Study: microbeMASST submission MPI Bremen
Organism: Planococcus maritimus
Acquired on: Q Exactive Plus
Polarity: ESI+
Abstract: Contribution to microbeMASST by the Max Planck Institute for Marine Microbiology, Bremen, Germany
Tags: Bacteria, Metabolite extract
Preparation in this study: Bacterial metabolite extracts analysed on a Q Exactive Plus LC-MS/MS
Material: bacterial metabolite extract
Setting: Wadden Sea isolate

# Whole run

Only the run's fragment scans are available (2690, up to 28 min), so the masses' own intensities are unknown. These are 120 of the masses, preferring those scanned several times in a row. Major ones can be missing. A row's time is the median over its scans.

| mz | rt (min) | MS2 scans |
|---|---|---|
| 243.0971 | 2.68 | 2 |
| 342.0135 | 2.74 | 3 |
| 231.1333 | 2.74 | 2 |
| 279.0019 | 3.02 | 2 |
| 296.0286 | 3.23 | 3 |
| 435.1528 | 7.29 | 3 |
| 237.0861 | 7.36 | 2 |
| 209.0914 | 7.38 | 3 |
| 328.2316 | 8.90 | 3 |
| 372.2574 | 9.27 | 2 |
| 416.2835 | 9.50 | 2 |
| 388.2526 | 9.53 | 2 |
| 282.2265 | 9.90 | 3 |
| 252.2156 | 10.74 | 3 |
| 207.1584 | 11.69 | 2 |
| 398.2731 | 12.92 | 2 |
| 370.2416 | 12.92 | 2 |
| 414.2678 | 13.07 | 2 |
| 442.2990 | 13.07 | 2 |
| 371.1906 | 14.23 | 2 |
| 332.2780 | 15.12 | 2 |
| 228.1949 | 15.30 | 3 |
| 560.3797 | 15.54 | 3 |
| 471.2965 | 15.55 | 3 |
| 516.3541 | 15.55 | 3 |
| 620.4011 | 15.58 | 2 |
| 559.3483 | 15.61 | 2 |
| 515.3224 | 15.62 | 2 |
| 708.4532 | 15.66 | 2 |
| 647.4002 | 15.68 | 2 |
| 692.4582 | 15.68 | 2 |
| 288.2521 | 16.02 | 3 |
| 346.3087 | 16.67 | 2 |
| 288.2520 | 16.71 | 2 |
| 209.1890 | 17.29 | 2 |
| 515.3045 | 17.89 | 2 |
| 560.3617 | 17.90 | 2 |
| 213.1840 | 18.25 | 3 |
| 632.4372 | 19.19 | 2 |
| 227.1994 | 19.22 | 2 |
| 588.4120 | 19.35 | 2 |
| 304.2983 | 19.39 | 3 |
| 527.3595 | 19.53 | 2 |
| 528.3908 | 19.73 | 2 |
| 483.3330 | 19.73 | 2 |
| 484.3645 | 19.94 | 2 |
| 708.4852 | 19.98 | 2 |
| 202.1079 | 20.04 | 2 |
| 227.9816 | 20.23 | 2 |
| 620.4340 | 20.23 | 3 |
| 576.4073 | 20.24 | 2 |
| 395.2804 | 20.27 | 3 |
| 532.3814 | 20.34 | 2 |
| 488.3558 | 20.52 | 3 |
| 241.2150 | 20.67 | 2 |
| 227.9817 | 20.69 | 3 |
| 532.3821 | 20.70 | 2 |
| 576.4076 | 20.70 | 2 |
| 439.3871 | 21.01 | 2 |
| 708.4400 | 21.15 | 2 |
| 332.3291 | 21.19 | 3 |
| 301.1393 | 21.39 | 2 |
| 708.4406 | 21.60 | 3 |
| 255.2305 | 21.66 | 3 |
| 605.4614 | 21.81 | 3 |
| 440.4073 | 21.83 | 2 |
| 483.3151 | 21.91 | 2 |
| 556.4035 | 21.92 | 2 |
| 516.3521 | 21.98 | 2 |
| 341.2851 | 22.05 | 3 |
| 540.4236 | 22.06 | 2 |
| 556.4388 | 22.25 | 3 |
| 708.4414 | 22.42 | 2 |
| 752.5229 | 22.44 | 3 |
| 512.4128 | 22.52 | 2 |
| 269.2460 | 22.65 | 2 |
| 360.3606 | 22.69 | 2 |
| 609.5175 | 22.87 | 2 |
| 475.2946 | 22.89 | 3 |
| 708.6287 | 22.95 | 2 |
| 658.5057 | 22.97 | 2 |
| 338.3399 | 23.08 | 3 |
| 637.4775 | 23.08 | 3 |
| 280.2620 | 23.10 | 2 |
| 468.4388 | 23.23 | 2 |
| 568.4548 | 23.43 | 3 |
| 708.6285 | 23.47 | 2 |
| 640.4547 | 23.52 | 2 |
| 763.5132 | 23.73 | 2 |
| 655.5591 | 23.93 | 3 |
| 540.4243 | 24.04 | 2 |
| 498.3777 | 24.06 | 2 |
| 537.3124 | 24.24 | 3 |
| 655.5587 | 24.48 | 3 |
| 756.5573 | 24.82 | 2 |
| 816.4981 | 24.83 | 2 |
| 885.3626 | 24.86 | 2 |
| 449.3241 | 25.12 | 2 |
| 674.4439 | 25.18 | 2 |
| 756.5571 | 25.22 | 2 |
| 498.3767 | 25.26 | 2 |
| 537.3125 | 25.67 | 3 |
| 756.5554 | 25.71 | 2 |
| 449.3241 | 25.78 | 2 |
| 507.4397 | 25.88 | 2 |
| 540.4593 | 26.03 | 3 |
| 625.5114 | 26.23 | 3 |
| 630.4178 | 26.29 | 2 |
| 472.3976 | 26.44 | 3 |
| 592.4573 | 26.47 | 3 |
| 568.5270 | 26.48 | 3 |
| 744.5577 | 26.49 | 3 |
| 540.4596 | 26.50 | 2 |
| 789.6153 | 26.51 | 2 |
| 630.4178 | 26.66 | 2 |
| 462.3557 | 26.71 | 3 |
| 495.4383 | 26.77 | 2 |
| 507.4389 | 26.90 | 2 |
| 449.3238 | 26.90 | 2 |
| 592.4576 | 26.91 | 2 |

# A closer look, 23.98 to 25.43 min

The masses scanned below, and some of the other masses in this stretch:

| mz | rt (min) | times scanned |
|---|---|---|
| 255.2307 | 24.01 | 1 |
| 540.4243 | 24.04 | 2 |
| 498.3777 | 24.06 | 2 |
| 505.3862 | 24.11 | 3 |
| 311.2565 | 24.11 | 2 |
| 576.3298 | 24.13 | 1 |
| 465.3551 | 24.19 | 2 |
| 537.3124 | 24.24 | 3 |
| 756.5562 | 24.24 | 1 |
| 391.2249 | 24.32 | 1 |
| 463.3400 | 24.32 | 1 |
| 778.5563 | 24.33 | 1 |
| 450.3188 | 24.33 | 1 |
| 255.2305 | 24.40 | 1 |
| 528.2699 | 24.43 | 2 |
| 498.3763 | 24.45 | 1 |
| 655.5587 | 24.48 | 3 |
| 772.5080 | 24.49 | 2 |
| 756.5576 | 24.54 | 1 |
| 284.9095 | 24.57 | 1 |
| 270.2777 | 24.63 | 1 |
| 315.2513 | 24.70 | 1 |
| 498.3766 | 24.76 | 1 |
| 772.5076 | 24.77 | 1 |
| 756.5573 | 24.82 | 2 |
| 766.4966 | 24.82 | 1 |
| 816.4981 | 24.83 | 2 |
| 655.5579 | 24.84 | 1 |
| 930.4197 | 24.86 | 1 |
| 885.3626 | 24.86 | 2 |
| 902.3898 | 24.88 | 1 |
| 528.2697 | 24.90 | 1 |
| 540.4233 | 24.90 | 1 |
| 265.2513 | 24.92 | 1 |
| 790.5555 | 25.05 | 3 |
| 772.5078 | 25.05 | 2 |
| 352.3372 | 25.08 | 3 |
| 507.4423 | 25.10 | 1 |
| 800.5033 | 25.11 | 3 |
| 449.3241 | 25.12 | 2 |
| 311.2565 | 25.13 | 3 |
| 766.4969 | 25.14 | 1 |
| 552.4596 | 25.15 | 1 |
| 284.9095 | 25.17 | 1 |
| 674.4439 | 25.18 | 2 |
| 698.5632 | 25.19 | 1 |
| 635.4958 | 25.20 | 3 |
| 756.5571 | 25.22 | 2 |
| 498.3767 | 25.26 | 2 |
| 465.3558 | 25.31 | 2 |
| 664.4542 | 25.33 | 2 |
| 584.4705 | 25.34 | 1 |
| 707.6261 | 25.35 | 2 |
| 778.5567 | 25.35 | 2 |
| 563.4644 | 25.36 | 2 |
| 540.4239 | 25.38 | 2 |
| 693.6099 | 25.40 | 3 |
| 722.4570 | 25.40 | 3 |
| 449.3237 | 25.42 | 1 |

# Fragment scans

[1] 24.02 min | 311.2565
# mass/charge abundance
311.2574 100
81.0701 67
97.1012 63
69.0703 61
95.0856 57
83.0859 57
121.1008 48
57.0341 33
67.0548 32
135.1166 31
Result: The ion is C19H35O3+. Confidence 1.00. Likely class: Glycerolipids.
Peak formulas, by exact mass: m/z 57.0341 C3H5O+ | m/z 67.0548 C5H7+ | m/z 69.0703 C5H9+ | m/z 81.0701 C6H9+ | m/z 83.0859 C6H11+ | m/z 95.0856 C7H11+ | m/z 97.1012 C7H13+ | m/z 121.1008 C9H13+ | m/z 135.1166 C10H15+ | m/z 311.2574 C19H35O3+ precursor

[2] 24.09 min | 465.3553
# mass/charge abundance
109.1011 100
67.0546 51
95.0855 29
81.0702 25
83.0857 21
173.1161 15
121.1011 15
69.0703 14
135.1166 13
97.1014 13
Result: Formula candidates: C28H49O5+ 0.88. If right, neutral C28H48O5, [M+H]+. Under C28H49O5+: assigned product ions: 173.1161 C9H17O3+, 135.1166 C10H15+, 121.1011 C9H13+, 109.1011 C8H13+, 97.1014 C7H13+, 95.0855 C7H11+, 83.0857 C6H11+, 81.0702 C6H9+, 69.0703 C5H9+, 67.0546 C5H7+. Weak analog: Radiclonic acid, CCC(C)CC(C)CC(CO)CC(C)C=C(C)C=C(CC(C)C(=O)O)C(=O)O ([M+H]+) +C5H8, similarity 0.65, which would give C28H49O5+.

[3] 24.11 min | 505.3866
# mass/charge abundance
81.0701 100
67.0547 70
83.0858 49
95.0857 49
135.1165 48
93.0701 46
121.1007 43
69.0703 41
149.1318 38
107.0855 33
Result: The ion is C31H53O5+. Confidence 0.93. Likely class: Glycerolipids.
Peak formulas, by exact mass: m/z 67.0547 C5H7+ | m/z 69.0703 C5H9+ | m/z 81.0701 C6H9+ | m/z 83.0858 C6H11+ | m/z 93.0701 C7H9+ | m/z 95.0857 C7H11+ | m/z 107.0855 C8H11+ | m/z 121.1007 C9H13+ | m/z 135.1165 C10H15+ | m/z 149.1318 C11H17+

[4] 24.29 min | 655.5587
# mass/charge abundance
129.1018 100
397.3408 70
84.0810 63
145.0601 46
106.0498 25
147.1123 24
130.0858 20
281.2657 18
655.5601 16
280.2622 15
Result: C38H75N2O6+; most likely C38H74N2O6 as [M+H]+. No structure assigned. Confidence 0.95. Likely class: Carboxylic acids and derivatives.
Peak formulas, by exact mass: m/z 84.0810 C5H10N+ | m/z 106.0498 C3H8NO3+ | m/z 129.1018 C6H13N2O+ | m/z 130.0858 C6H12NO2+ | m/z 145.0601 C5H9N2O3+ | m/z 147.1123 C6H15N2O2+ | m/z 280.2622 C18H34NO+ | m/z 397.3408 C23H45N2O3+ | m/z 655.5601 C38H75N2O6+ precursor

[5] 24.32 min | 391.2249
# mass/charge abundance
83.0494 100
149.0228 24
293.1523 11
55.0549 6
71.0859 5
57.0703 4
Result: Best ion formula, uncertain: C26H31O3+. Confidence 0.51.
Peak formulas, by exact mass: m/z 55.0549 C4H7+ | m/z 57.0703 C4H9+ | m/z 71.0859 C5H11+ | m/z 83.0494 C5H7O+ | m/z 149.0228 C8H5O3+ | m/z 293.1523 C20H21O2+ (loss of C6H10O)

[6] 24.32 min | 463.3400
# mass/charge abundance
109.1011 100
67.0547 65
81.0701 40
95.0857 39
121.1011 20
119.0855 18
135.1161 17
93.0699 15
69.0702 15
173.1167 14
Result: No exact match. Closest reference: 2-[(E)-11-hydroxy-6-(hydroxymethyl)-2,4,8,10-tetramethyldodec-2-enylidene]-4-methylpentanedioic acid, CC(=CC(C)CC(CO)CC(C)CC(C)C(C)O)C=C(CC(C)C(=O)O)C(=O)O ([M+H-H2O]+ 395.2792), shifted by +68.0626 (+C5H8). That gives C28H47O5+. The formula is firmer than the structure.
Peak formulas, by exact mass: m/z 67.0547 C5H7+ | m/z 69.0702 C5H9+ | m/z 81.0701 C6H9+ | m/z 93.0699 C7H9+ | m/z 95.0857 C7H11+ | m/z 109.1011 C8H13+ | m/z 119.0855 C9H11+ | m/z 121.1011 C9H13+ | m/z 135.1161 C10H15+

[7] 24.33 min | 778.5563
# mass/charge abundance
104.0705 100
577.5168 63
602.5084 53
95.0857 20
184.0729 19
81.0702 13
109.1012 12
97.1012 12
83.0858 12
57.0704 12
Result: Best ion formula, uncertain: C41H81NO10P+. Confidence 0.81.
Candidates for C41H80NO10P [M+H]+, with the chance of each: CCCCCCCCC=CCCCCCCCC(=O)OC(COC(=O)CCCCCCCCCCCCCCC)COP(=O)(O)OCC(N)(CO)CO: 18% | CCCCCCCCC=CCCCCCCCC(=O)OCC(COP(=O)(O)OCC(N)(CO)CO)OC(=O)CCCCCCCCCCCCCCC: 7% | other: 75%
Peak formulas, by exact mass: m/z 57.0704 C4H9+ | m/z 81.0702 C6H9+ | m/z 83.0858 C6H11+ | m/z 95.0857 C7H11+ | m/z 97.1012 C7H13+ | m/z 104.0705 C4H10NO2+ | m/z 109.1012 C8H13+ | m/z 184.0729 C5H15NO4P+ | m/z 577.5168 C37H69O4+

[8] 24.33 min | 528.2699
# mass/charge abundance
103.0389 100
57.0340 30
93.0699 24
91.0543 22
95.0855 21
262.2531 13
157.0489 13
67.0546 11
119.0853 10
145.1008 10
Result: C26H43NO8P+; most likely C26H42NO8P as [M+H]+. No structure assigned. Confidence 0.77.
Peak formulas, by exact mass: m/z 57.0340 C3H5O+ | m/z 67.0546 C5H7+ | m/z 91.0543 C7H7+ | m/z 93.0699 C7H9+ | m/z 95.0855 C7H11+ | m/z 103.0389 C4H7O3+ | m/z 119.0853 C9H11+ | m/z 145.1008 C11H13+ | m/z 157.0489 C7H9O4+ | m/z 262.2531 C18H32N+

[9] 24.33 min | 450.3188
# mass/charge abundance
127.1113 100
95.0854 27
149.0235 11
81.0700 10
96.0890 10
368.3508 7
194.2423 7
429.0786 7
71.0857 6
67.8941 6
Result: The ion is C26H44NO5+. Confidence 0.90.
Peak formulas, by exact mass: m/z 71.0857 C5H11+ | m/z 81.0700 C6H9+ | m/z 95.0854 C7H11+ | m/z 127.1113 C8H15O+ | m/z 149.0235 C8H5O3+

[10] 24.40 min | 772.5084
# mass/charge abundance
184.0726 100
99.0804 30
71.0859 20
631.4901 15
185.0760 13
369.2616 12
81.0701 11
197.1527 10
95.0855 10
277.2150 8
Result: Best ion formula, uncertain: C41H75NO10P+. Confidence 0.83. Likely class: Glycerophospholipids.
Peak formulas, by exact mass: m/z 71.0859 C5H11+ | m/z 81.0701 C6H9+ | m/z 95.0855 C7H11+ | m/z 99.0804 C6H11O+ | m/z 184.0726 C5H15NO4P+ | m/z 197.1527 C12H21O2+ | m/z 277.2150 C18H29O2+ | m/z 369.2616 C21H37O5+ | m/z 631.4901 C39H67O6+

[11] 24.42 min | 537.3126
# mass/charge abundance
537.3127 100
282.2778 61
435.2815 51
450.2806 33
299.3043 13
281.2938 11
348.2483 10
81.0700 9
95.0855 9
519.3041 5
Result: [M+Na]+ of C26H46N2O8; a weak lead is Serratamolide-A, CCCCCCCC1CC(=O)NC(CO)C(=O)OC(CCCCCCC)CC(=O)NC(CO)C(=O)O1 or something close to it. Confidence 0.58.
Peak formulas, by exact mass: m/z 81.0700 C6H9+ | m/z 95.0855 C7H11+ | m/z 281.2938 C18H37N2+ | m/z 282.2778 C18H36NO+ | m/z 299.3043 C18H39N2O+ | m/z 435.2815 C22H40N2NaO5+ | m/z 450.2806 C23H41NNaO6+ (loss of C3H5NO2) | m/z 519.3041 C26H44N2NaO7+ (loss of H2O) | m/z 537.3127 C26H46N2NaO8+ precursor

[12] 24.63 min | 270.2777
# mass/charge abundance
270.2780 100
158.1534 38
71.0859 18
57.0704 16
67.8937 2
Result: C17H36NO+; most likely C17H35NO as [M+H]+. No structure assigned. Confidence 0.97.
Candidates for C17H35NO [M+H]+, with the chance of each: N,N-bis(2-ethylhexyl)formamide, CCCCC(CC)CN(C=O)CC(CC)CCCC: 28% | N,N-dioctylformamide, CCCCCCCCN(C=O)CCCCCCCC: 6% | N-octylnonanamide, CCCCCCCCNC(=O)CCCCCCCC: 4% | other: 62%
Peak formulas, by exact mass: m/z 57.0704 C4H9+ | m/z 71.0859 C5H11+ | m/z 158.1534 C9H20NO+ | m/z 270.2780 C17H36NO+ precursor

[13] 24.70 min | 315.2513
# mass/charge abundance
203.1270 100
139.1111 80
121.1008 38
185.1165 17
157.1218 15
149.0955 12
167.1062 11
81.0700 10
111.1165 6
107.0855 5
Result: Level 2: Dibutyl sebacate | C18H34O4 | [M+H]+ | CCCCOC(=O)CCCCCCCCC(=O)OCCCC.
Peak formulas, by exact mass: m/z 81.0700 C6H9+ | m/z 107.0855 C8H11+ | m/z 111.1165 C8H15+ | m/z 121.1008 C9H13+ | m/z 139.1111 C9H15O+ | m/z 149.0955 C10H13O+ | m/z 157.1218 C9H17O2+ (piece *CCCCC(=O)OCCCC) | m/z 167.1062 C10H15O2+ | m/z 185.1165 C10H17O3+ | m/z 203.1270 C10H19O4+

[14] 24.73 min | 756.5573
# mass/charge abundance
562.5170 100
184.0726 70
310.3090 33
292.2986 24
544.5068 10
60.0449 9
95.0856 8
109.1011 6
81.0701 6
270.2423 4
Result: By mass alone: 109.1011 C8H13+, 95.0856 C7H11+, 81.0701 C6H9+, 60.0449 C2H6NO+.

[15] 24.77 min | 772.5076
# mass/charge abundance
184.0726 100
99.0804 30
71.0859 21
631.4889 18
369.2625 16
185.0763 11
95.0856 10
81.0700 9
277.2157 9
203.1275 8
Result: Best ion formula, uncertain: C41H75NO10P+. Confidence 0.83. Likely class: Glycerophospholipids.
Peak formulas, by exact mass: m/z 71.0859 C5H11+ | m/z 81.0700 C6H9+ | m/z 95.0856 C7H11+ | m/z 99.0804 C6H11O+ | m/z 184.0726 C5H15NO4P+ | m/z 203.1275 C10H19O4+ | m/z 277.2157 C18H29O2+ | m/z 369.2625 C21H37O5+

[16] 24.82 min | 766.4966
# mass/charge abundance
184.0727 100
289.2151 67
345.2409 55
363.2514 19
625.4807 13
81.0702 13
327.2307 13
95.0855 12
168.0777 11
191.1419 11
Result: Neutral losses: C2H8NO4P to 625.4807. By mass alone: 95.0855 C7H11+, 81.0702 C6H9+.

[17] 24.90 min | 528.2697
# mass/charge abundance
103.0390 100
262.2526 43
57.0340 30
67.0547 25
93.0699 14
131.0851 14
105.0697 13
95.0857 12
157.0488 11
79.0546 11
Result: C26H43NO8P+; most likely C26H42NO8P as [M+H]+. No structure assigned. Confidence 0.76. Likely class: Glycerophospholipids.
Peak formulas, by exact mass: m/z 57.0340 C3H5O+ | m/z 67.0547 C5H7+ | m/z 79.0546 C6H7+ | m/z 93.0699 C7H9+ | m/z 95.0857 C7H11+ | m/z 103.0390 C4H7O3+ | m/z 105.0697 C8H9+ | m/z 131.0851 C10H11+ | m/z 157.0488 C7H9O4+ | m/z 262.2526 C18H32N+

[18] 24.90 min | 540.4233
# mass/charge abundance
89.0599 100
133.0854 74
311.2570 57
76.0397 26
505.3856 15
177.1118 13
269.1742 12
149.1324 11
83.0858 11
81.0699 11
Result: The ion is C31H58NO6+. Confidence 0.97.
Peak formulas, by exact mass: m/z 81.0699 C6H9+ | m/z 83.0858 C6H11+ | m/z 149.1324 C11H17+ | m/z 269.1742 C15H25O4+ | m/z 311.2570 C19H35O3+

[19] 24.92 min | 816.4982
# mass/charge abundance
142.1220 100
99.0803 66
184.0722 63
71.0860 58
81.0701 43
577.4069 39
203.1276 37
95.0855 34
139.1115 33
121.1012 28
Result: By mass alone: 139.1115 C9H15O+, 121.1012 C9H13+, 99.0803 C6H11O+, 95.0855 C7H11+, 81.0701 C6H9+, 71.0860 C5H11+.

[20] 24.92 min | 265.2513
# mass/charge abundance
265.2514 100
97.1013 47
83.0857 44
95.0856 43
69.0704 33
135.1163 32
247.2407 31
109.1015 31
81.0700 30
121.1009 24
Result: The ion is C18H33O+. Confidence 1.00.
Peak formulas, by exact mass: m/z 69.0704 C5H9+ | m/z 81.0700 C6H9+ | m/z 83.0857 C6H11+ | m/z 95.0856 C7H11+ | m/z 97.1013 C7H13+ | m/z 109.1015 C8H13+ | m/z 121.1009 C9H13+ | m/z 135.1163 C10H15+ | m/z 247.2407 C18H31+ (loss of H2O) | m/z 265.2514 C18H33O+ precursor

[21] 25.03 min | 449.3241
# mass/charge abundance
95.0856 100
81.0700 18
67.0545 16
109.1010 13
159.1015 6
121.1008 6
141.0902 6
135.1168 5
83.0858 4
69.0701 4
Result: Best ion formula, uncertain: C27H45O5+. Confidence 0.64.
Peak formulas, by exact mass: m/z 67.0545 C5H7+ | m/z 69.0701 C5H9+ | m/z 81.0700 C6H9+ | m/z 83.0858 C6H11+ | m/z 95.0856 C7H11+ | m/z 109.1010 C8H13+ | m/z 121.1008 C9H13+ | m/z 135.1168 C10H15+ | m/z 141.0902 C8H13O2+ | m/z 159.1015 C8H15O3+

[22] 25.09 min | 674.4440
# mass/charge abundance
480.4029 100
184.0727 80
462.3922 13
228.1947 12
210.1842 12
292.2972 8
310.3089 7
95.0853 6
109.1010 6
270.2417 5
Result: By mass alone: 109.1010 C8H13+, 95.0853 C7H11+.

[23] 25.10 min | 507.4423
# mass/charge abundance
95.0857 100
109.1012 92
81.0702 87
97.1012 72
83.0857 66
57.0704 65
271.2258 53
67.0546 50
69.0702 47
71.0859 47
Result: By mass alone: 109.1012 C8H13+, 97.1012 C7H13+, 95.0857 C7H11+, 83.0857 C6H11+, 81.0702 C6H9+, 71.0859 C5H11+, 69.0702 C5H9+, 67.0546 C5H7+, 57.0704 C4H9+.

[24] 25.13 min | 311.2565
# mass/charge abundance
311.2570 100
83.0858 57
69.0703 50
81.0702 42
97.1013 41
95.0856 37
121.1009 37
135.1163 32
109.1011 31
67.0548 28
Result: Tentatively the lipid MG 16:1 (C19H36O4, [M+H-H2O]+). Confidence 0.53.
Peak formulas, by exact mass: m/z 67.0548 C5H7+ | m/z 69.0703 C5H9+ | m/z 81.0702 C6H9+ | m/z 83.0858 C6H11+ | m/z 95.0856 C7H11+ | m/z 97.1013 C7H13+ | m/z 109.1011 C8H13+ | m/z 121.1009 C9H13+ | m/z 135.1163 C10H15+ | m/z 311.2570 C19H35O3+ precursor

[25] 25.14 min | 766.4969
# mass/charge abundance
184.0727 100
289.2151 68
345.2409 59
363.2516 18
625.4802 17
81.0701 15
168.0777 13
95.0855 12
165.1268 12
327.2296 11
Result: Neutral losses: C2H8NO4P to 625.4802. By mass alone: 165.1268 C11H17O+, 95.0855 C7H11+, 81.0701 C6H9+.

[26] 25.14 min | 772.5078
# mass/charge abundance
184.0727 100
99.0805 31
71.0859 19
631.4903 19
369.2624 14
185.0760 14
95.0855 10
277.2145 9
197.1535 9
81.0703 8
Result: Best ion formula, uncertain: C41H75NO10P+. Confidence 0.83. Likely class: Glycerophospholipids.
Peak formulas, by exact mass: m/z 71.0859 C5H11+ | m/z 81.0703 C6H9+ | m/z 95.0855 C7H11+ | m/z 99.0805 C6H11O+ | m/z 184.0727 C5H15NO4P+ | m/z 197.1535 C12H21O2+ | m/z 369.2624 C21H37O5+ | m/z 631.4903 C39H67O6+

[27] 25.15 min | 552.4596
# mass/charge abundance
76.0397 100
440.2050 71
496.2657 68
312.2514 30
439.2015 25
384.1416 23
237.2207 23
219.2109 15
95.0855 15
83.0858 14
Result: C33H62NO5+; most likely C33H61NO5 as [M+H]+. No structure assigned.

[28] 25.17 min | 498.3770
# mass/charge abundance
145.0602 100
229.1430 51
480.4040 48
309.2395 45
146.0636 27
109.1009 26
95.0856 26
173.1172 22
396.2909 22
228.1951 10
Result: Best ion formula, uncertain: C28H52NO6+.

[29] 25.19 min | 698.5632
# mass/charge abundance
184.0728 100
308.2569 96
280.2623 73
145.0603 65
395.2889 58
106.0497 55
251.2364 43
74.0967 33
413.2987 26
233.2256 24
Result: By mass alone: 145.0603 C5H9N2O3+, 106.0497 C3H8NO3+, 74.0967 C4H12N+.

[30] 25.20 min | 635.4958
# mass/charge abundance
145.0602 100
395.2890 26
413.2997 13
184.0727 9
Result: Best ion formula, uncertain: C37H67N2O6+. Confidence 0.55.
Peak formulas, by exact mass: m/z 145.0602 C5H9N2O3+ | m/z 395.2890 C22H39N2O4+ | m/z 413.2997 C22H41N2O5+

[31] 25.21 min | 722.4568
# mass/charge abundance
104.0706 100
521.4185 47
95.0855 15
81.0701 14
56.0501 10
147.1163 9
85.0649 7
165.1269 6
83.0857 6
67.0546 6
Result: By mass alone: 165.1269 C11H17O+, 147.1163 C11H15+, 104.0706 C4H10NO2+, 95.0855 C7H11+, 85.0649 C5H9O+, 83.0857 C6H11+, 81.0701 C6H9+, 67.0546 C5H7+.

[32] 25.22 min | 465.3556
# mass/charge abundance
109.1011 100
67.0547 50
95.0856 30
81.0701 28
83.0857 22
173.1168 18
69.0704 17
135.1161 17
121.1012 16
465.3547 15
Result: The ion is C28H49O5+. May be an in-source fragment. Confidence 0.93.
Peak formulas, by exact mass: m/z 67.0547 C5H7+ | m/z 69.0704 C5H9+ | m/z 81.0701 C6H9+ | m/z 83.0857 C6H11+ | m/z 95.0856 C7H11+ | m/z 109.1011 C8H13+ | m/z 121.1012 C9H13+ | m/z 135.1161 C10H15+ | m/z 173.1168 C9H17O3+ | m/z 465.3547 C28H49O5+ precursor

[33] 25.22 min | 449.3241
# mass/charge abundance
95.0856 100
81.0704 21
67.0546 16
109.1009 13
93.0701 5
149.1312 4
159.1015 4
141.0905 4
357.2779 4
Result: Best ion formula, uncertain: C27H45O5+. Confidence 0.64.
Peak formulas, by exact mass: m/z 67.0546 C5H7+ | m/z 81.0704 C6H9+ | m/z 93.0701 C7H9+ | m/z 95.0856 C7H11+ | m/z 109.1009 C8H13+ | m/z 141.0905 C8H13O2+ | m/z 159.1015 C8H15O3+ | m/z 357.2779 C24H37O2+ (loss of C3H8O3)

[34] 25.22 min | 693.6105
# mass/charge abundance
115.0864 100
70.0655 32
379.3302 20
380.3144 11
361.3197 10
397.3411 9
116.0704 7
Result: C42H81N2O5+; most likely C42H80N2O5 as [M+H]+. No structure assigned. Confidence 0.98. Likely class: Carboxylic acids and derivatives.
Candidates for C42H80N2O5 [M+H]+, with the chance of each: CCCCCCCCCCCCCCCC(CC(=O)NC(CCCN)C(=O)O)OC(=O)CCCCCCCCCC1CC1CCCCCC: 24% | CCCCCCCCCC=CCCCCCCCC(=O)OC(CCCCCCCCC)CCCCCCCC(=O)NC(CCCN)C(=O)O: 3% | CCCCCCCCC=CCCCCCCCCC(=O)OC(CCCCCCCCCCCCCCC)CC(=O)NC(CCCN)C(=O)O (in silico): 3% | other: 70%
Peak formulas, by exact mass: m/z 70.0655 C4H8N+ | m/z 115.0864 C5H11N2O+ | m/z 116.0704 C5H10NO2+ | m/z 361.3197 C23H41N2O+ | m/z 379.3302 C23H43N2O2+ | m/z 380.3144 C23H42NO3+ | m/z 397.3411 C23H45N2O3+

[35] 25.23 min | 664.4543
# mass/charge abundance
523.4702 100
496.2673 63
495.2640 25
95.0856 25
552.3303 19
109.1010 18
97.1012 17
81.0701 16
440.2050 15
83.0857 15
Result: By mass alone: 109.1010 C8H13+, 97.1012 C7H13+, 95.0856 C7H11+, 83.0857 C6H11+, 81.0701 C6H9+.

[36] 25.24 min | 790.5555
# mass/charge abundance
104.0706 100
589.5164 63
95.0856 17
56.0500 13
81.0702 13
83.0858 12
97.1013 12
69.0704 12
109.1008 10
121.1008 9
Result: Likely the lipid PS 36:1 (C42H80NO10P, [M+H]+). Confidence 0.85.
Peak formulas, by exact mass: m/z 56.0500 C3H6N+ | m/z 69.0704 C5H9+ | m/z 81.0702 C6H9+ | m/z 83.0858 C6H11+ | m/z 95.0856 C7H11+ | m/z 97.1013 C7H13+ | m/z 104.0706 C4H10NO2+ | m/z 109.1008 C8H13+ | m/z 121.1008 C9H13+ | m/z 589.5164 C38H69O4+

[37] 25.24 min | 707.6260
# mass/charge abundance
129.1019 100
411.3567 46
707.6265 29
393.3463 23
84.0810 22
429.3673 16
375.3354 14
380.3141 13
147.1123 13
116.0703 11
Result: Best ion formula, uncertain: C43H83N2O5+. Confidence 0.78.
Peak formulas, by exact mass: m/z 84.0810 C5H10N+ | m/z 116.0703 C5H10NO2+ | m/z 129.1019 C6H13N2O+ | m/z 147.1123 C6H15N2O2+ | m/z 375.3354 C24H43N2O+ | m/z 380.3141 C23H42NO3+ | m/z 393.3463 C24H45N2O2+ | m/z 411.3567 C24H47N2O3+ | m/z 429.3673 C24H49N2O4+ | m/z 707.6265 C43H83N2O5+ precursor

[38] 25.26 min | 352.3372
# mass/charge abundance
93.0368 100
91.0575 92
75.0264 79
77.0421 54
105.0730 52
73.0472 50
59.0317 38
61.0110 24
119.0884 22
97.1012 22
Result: By mass alone: 97.1012 C7H13+.

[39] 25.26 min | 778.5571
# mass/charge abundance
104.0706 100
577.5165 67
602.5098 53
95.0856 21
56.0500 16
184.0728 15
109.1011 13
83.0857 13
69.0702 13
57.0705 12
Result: Best ion formula, uncertain: C41H81NO10P+. Confidence 0.81.
Candidates for C41H80NO10P [M+H]+, with the chance of each: CCCCCCCCC=CCCCCCCCC(=O)OC(COC(=O)CCCCCCCCCCCCCCC)COP(=O)(O)OCC(N)(CO)CO: 18% | CCCCCCCCC=CCCCCCCCC(=O)OCC(COP(=O)(O)OCC(N)(CO)CO)OC(=O)CCCCCCCCCCCCCCC: 7% | other: 75%
Peak formulas, by exact mass: m/z 56.0500 C3H6N+ | m/z 57.0705 C4H9+ | m/z 69.0702 C5H9+ | m/z 83.0857 C6H11+ | m/z 95.0856 C7H11+ | m/z 104.0706 C4H10NO2+ | m/z 109.1011 C8H13+ | m/z 184.0728 C5H15NO4P+ | m/z 577.5165 C37H69O4+

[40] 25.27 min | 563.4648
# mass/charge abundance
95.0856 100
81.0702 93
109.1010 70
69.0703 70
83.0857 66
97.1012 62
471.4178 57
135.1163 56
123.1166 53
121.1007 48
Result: Best ion formula, uncertain: C35H63O5+. Confidence 0.79.
Peak formulas, by exact mass: m/z 69.0703 C5H9+ | m/z 81.0702 C6H9+ | m/z 83.0857 C6H11+ | m/z 95.0856 C7H11+ | m/z 97.1012 C7H13+ | m/z 109.1010 C8H13+ | m/z 121.1007 C9H13+ | m/z 123.1166 C9H15+ | m/z 135.1163 C10H15+ | m/z 471.4178 C32H55O2+ (loss of C3H8O3)

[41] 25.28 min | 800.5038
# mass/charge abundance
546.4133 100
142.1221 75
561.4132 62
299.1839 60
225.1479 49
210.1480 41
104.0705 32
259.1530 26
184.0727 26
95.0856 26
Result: By mass alone: 142.1221 C8H16NO+, 104.0705 C4H10NO2+, 95.0856 C7H11+.

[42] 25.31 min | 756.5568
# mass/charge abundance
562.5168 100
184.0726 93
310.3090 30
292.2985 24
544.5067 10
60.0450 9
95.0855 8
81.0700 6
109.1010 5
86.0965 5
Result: By mass alone: 109.1010 C8H13+, 95.0855 C7H11+, 81.0700 C6H9+, 60.0450 C2H6NO+.

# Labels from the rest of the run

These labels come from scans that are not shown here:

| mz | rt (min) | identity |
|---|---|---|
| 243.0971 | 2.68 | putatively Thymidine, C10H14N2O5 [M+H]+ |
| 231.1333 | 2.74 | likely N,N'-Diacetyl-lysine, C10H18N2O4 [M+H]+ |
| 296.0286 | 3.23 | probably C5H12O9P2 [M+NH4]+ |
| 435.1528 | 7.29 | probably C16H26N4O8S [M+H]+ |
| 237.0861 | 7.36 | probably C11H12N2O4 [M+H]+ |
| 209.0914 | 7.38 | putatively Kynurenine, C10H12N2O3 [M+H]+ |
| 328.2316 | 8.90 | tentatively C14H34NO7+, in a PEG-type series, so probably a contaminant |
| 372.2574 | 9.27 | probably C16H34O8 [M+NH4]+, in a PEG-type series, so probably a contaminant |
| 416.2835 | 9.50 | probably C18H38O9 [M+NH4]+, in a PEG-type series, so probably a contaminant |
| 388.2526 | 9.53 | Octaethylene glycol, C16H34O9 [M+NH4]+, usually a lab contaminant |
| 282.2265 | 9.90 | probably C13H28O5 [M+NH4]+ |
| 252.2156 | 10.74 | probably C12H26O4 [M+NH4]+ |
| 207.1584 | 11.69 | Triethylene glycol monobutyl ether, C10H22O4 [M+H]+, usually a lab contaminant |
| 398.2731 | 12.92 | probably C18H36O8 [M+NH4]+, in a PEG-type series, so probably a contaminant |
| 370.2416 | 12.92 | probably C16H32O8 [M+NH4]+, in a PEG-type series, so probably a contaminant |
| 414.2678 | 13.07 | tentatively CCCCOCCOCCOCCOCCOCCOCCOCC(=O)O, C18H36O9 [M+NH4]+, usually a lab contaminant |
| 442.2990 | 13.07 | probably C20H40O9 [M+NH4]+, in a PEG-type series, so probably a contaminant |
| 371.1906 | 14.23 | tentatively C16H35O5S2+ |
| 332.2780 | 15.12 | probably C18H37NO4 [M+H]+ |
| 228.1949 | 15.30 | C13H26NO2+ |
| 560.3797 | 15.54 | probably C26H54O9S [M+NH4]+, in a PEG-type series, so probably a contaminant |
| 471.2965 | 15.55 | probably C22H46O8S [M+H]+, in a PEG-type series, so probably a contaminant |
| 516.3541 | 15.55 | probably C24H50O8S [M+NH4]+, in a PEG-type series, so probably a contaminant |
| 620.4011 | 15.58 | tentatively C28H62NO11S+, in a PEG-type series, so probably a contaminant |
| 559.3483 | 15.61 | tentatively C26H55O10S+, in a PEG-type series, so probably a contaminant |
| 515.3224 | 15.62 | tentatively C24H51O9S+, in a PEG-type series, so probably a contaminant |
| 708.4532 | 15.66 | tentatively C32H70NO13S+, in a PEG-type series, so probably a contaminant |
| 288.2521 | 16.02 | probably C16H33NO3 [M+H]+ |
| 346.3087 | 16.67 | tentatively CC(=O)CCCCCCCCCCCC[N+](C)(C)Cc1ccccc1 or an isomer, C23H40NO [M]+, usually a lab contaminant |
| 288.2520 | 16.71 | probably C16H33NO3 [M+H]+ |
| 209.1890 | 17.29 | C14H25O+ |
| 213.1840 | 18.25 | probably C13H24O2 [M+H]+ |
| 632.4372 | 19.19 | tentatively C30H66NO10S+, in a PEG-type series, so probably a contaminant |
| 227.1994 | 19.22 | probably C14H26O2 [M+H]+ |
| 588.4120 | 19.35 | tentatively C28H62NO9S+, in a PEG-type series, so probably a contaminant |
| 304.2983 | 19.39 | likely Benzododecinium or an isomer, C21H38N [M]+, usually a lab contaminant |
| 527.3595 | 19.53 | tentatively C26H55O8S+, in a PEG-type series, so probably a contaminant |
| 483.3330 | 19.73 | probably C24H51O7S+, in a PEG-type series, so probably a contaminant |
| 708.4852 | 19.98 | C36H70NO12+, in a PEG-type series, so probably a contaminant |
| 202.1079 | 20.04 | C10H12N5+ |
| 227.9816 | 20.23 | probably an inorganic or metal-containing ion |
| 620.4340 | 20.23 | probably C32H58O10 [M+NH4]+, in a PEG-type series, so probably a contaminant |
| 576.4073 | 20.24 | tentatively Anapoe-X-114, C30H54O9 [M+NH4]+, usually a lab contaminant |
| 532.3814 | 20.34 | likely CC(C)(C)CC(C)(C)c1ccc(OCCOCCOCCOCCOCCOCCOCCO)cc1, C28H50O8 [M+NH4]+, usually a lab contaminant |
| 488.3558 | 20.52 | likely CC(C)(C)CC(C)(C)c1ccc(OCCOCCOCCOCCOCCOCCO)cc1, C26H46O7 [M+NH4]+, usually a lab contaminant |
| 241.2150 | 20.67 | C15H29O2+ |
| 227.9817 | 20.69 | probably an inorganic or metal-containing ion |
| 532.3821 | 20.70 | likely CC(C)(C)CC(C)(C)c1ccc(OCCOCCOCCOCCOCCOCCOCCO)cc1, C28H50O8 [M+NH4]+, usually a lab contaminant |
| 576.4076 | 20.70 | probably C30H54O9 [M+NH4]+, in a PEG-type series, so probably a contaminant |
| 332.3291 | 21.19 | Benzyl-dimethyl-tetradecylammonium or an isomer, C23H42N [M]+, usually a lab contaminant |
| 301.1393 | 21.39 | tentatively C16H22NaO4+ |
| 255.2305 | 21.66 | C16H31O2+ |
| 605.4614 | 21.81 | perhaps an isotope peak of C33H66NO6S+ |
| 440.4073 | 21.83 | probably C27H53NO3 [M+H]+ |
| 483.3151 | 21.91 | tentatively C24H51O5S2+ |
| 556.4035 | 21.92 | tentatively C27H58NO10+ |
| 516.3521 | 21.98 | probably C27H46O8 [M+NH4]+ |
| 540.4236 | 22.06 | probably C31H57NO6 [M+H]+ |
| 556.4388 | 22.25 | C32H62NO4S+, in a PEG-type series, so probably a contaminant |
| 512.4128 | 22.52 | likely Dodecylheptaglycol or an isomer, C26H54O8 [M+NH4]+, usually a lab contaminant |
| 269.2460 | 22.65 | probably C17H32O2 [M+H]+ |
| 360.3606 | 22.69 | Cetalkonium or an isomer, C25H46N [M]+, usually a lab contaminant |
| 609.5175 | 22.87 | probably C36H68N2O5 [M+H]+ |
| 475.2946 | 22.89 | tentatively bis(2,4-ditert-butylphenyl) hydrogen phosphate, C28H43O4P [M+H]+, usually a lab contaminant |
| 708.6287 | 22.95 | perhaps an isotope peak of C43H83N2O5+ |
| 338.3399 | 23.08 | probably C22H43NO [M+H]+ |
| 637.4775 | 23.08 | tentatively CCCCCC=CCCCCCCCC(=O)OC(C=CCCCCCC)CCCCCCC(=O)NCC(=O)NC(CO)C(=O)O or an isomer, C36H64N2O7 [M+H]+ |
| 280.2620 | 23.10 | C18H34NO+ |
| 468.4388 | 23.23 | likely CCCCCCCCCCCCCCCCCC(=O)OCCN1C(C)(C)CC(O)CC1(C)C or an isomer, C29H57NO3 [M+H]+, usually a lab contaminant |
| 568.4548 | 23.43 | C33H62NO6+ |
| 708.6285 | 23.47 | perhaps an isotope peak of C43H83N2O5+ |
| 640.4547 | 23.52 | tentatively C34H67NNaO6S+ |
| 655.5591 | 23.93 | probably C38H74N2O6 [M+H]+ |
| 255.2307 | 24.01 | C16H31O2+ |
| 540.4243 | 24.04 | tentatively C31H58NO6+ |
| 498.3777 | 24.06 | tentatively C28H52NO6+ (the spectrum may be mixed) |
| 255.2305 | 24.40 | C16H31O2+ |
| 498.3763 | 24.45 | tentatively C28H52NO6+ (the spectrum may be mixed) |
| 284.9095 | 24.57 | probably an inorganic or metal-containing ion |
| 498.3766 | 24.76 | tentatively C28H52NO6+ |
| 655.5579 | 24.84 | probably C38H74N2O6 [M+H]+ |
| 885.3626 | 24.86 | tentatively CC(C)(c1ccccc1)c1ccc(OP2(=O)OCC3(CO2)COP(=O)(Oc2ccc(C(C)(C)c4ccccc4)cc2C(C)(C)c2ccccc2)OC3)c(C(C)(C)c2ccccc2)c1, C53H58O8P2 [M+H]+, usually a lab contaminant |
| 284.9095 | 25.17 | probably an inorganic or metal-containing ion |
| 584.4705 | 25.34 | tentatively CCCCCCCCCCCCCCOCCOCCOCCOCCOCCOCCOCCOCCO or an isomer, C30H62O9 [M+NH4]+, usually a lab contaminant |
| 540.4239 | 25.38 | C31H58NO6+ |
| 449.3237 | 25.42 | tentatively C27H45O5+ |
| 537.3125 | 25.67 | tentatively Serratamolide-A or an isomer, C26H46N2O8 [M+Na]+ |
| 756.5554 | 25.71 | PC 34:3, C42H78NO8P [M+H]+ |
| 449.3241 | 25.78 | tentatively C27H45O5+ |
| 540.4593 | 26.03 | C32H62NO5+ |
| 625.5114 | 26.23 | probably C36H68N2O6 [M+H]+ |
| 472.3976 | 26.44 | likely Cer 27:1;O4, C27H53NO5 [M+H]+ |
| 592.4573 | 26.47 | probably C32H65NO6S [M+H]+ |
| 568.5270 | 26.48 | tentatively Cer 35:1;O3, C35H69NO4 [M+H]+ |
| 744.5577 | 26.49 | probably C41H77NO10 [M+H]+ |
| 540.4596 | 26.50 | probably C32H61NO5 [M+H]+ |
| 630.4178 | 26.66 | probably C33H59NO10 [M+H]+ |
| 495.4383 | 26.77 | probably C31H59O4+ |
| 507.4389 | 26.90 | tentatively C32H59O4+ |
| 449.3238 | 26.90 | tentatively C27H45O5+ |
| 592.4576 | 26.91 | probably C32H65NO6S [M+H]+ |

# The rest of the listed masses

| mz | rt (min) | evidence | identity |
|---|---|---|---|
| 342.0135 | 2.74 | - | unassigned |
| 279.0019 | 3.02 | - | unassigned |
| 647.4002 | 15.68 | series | likely a PEG-type polymer or detergent, one of a series 44.026 Da apart in neutral mass |
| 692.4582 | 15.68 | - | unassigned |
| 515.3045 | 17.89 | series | likely a PEG-type polymer or detergent, one of a series 44.026 Da apart in neutral mass |
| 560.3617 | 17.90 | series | likely a PEG-type polymer or detergent, one of a series 44.026 Da apart in neutral mass |
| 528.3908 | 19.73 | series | likely a PEG-type polymer or detergent, one of a series 44.026 Da apart in neutral mass |
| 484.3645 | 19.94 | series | likely a PEG-type polymer or detergent, one of a series 44.026 Da apart in neutral mass |
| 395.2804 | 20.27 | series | likely a PEG-type polymer or detergent, one of a series 44.026 Da apart in neutral mass |
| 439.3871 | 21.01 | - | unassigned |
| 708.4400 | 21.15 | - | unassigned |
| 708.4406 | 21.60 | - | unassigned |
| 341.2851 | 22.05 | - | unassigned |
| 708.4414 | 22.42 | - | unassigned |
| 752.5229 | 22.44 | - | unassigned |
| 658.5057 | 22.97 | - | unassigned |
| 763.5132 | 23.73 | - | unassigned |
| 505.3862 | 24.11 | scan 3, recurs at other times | C31H53O5+ (perhaps background, or a peak's tail) |
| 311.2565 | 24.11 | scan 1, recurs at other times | C19H35O3+ (perhaps background, or a peak's tail) |
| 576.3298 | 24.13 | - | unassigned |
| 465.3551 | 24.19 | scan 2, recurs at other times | unassigned (perhaps background, or a peak's tail) |
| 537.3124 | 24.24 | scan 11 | tentatively Serratamolide-A or an isomer, C26H46N2O8 [M+Na]+ |
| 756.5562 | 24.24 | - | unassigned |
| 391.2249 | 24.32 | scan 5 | tentatively C26H31O3+ |
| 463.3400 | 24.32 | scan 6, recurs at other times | C28H47O5+ (perhaps background, or a peak's tail) |
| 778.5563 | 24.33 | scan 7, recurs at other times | tentatively C41H81NO10P+ (perhaps background, or a peak's tail) |
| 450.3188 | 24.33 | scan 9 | C26H44NO5+ |
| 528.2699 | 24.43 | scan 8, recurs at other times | probably C26H42NO8P [M+H]+ (perhaps background, or a peak's tail) |
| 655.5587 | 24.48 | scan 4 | probably C38H74N2O6 [M+H]+ |
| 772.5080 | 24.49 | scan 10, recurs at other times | tentatively C41H75NO10P+ (perhaps background, or a peak's tail) |
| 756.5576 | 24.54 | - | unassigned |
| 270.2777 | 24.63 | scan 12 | probably C17H35NO [M+H]+ |
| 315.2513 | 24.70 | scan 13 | putatively Dibutyl sebacate, C18H34O4 [M+H]+, usually a lab contaminant |
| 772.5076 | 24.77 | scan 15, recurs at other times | tentatively C41H75NO10P+ (perhaps background, or a peak's tail) |
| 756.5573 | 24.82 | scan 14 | unassigned |
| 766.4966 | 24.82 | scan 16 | unassigned |
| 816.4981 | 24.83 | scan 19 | unassigned |
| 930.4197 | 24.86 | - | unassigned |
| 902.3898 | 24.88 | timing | probably [M+NH4]+ of the molecule that gives 885.3626 (C53H58O8P2), usually a lab contaminant |
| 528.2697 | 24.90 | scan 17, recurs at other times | probably C26H42NO8P [M+H]+ (perhaps background, or a peak's tail) |
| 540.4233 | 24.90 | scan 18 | C31H58NO6+ |
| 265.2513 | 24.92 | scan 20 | C18H33O+ |
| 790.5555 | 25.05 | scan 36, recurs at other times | likely PS 36:1, C42H80NO10P [M+H]+ (perhaps background, or a peak's tail) |
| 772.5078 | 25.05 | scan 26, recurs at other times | tentatively C41H75NO10P+ (perhaps background, or a peak's tail) |
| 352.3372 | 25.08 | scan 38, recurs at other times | unassigned (perhaps background, or a peak's tail) |
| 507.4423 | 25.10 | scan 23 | unassigned |
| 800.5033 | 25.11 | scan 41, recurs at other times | unassigned (perhaps background, or a peak's tail) |
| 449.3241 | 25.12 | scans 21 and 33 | tentatively C27H45O5+ |
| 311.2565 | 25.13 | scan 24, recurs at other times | tentatively MG 16:1, C19H36O4 [M+H-H2O]+ (perhaps background, or a peak's tail) |
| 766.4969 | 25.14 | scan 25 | unassigned |
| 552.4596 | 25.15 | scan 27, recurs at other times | probably C33H61NO5 [M+H]+ (perhaps background, or a peak's tail) |
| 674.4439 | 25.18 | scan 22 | unassigned |
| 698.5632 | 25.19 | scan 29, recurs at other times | unassigned (perhaps background, or a peak's tail) |
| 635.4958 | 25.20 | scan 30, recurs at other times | tentatively C37H67N2O6+ (perhaps background, or a peak's tail) |
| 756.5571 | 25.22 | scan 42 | unassigned |
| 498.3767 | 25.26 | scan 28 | tentatively C28H52NO6+ |
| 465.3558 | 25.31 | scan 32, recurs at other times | probably C28H49O5+ (perhaps background, or a peak's tail) |
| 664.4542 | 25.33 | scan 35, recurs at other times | unassigned (perhaps background, or a peak's tail) |
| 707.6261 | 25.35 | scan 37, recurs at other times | tentatively C43H83N2O5+ (perhaps background, or a peak's tail) |
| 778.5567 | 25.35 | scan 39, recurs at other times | tentatively C41H81NO10P+ (perhaps background, or a peak's tail) |
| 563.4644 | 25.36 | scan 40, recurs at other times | tentatively C35H63O5+ (perhaps background, or a peak's tail) |
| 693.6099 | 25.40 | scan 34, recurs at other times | probably C42H80N2O5 [M+H]+ (perhaps background, or a peak's tail) |
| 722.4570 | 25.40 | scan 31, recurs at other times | unassigned (perhaps background, or a peak's tail) |
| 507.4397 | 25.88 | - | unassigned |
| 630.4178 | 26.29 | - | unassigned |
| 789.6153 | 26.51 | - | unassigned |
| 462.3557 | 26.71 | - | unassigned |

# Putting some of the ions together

- At 24.86 min, 2 masses probably come from one molecule, tentatively CC(C)(c1ccccc1)c1ccc(OP2(=O)OCC3(CO2)COP(=O)(Oc2ccc(C(C)(C)c4ccccc4)cc2C(C)(C)c2ccccc2)OC3)c(C(C)(C)c2ccccc2)c1 (C53H58O8P2), usually a lab contaminant: 885.3626 [M+H]+ and 902.3898 [M+NH4]+.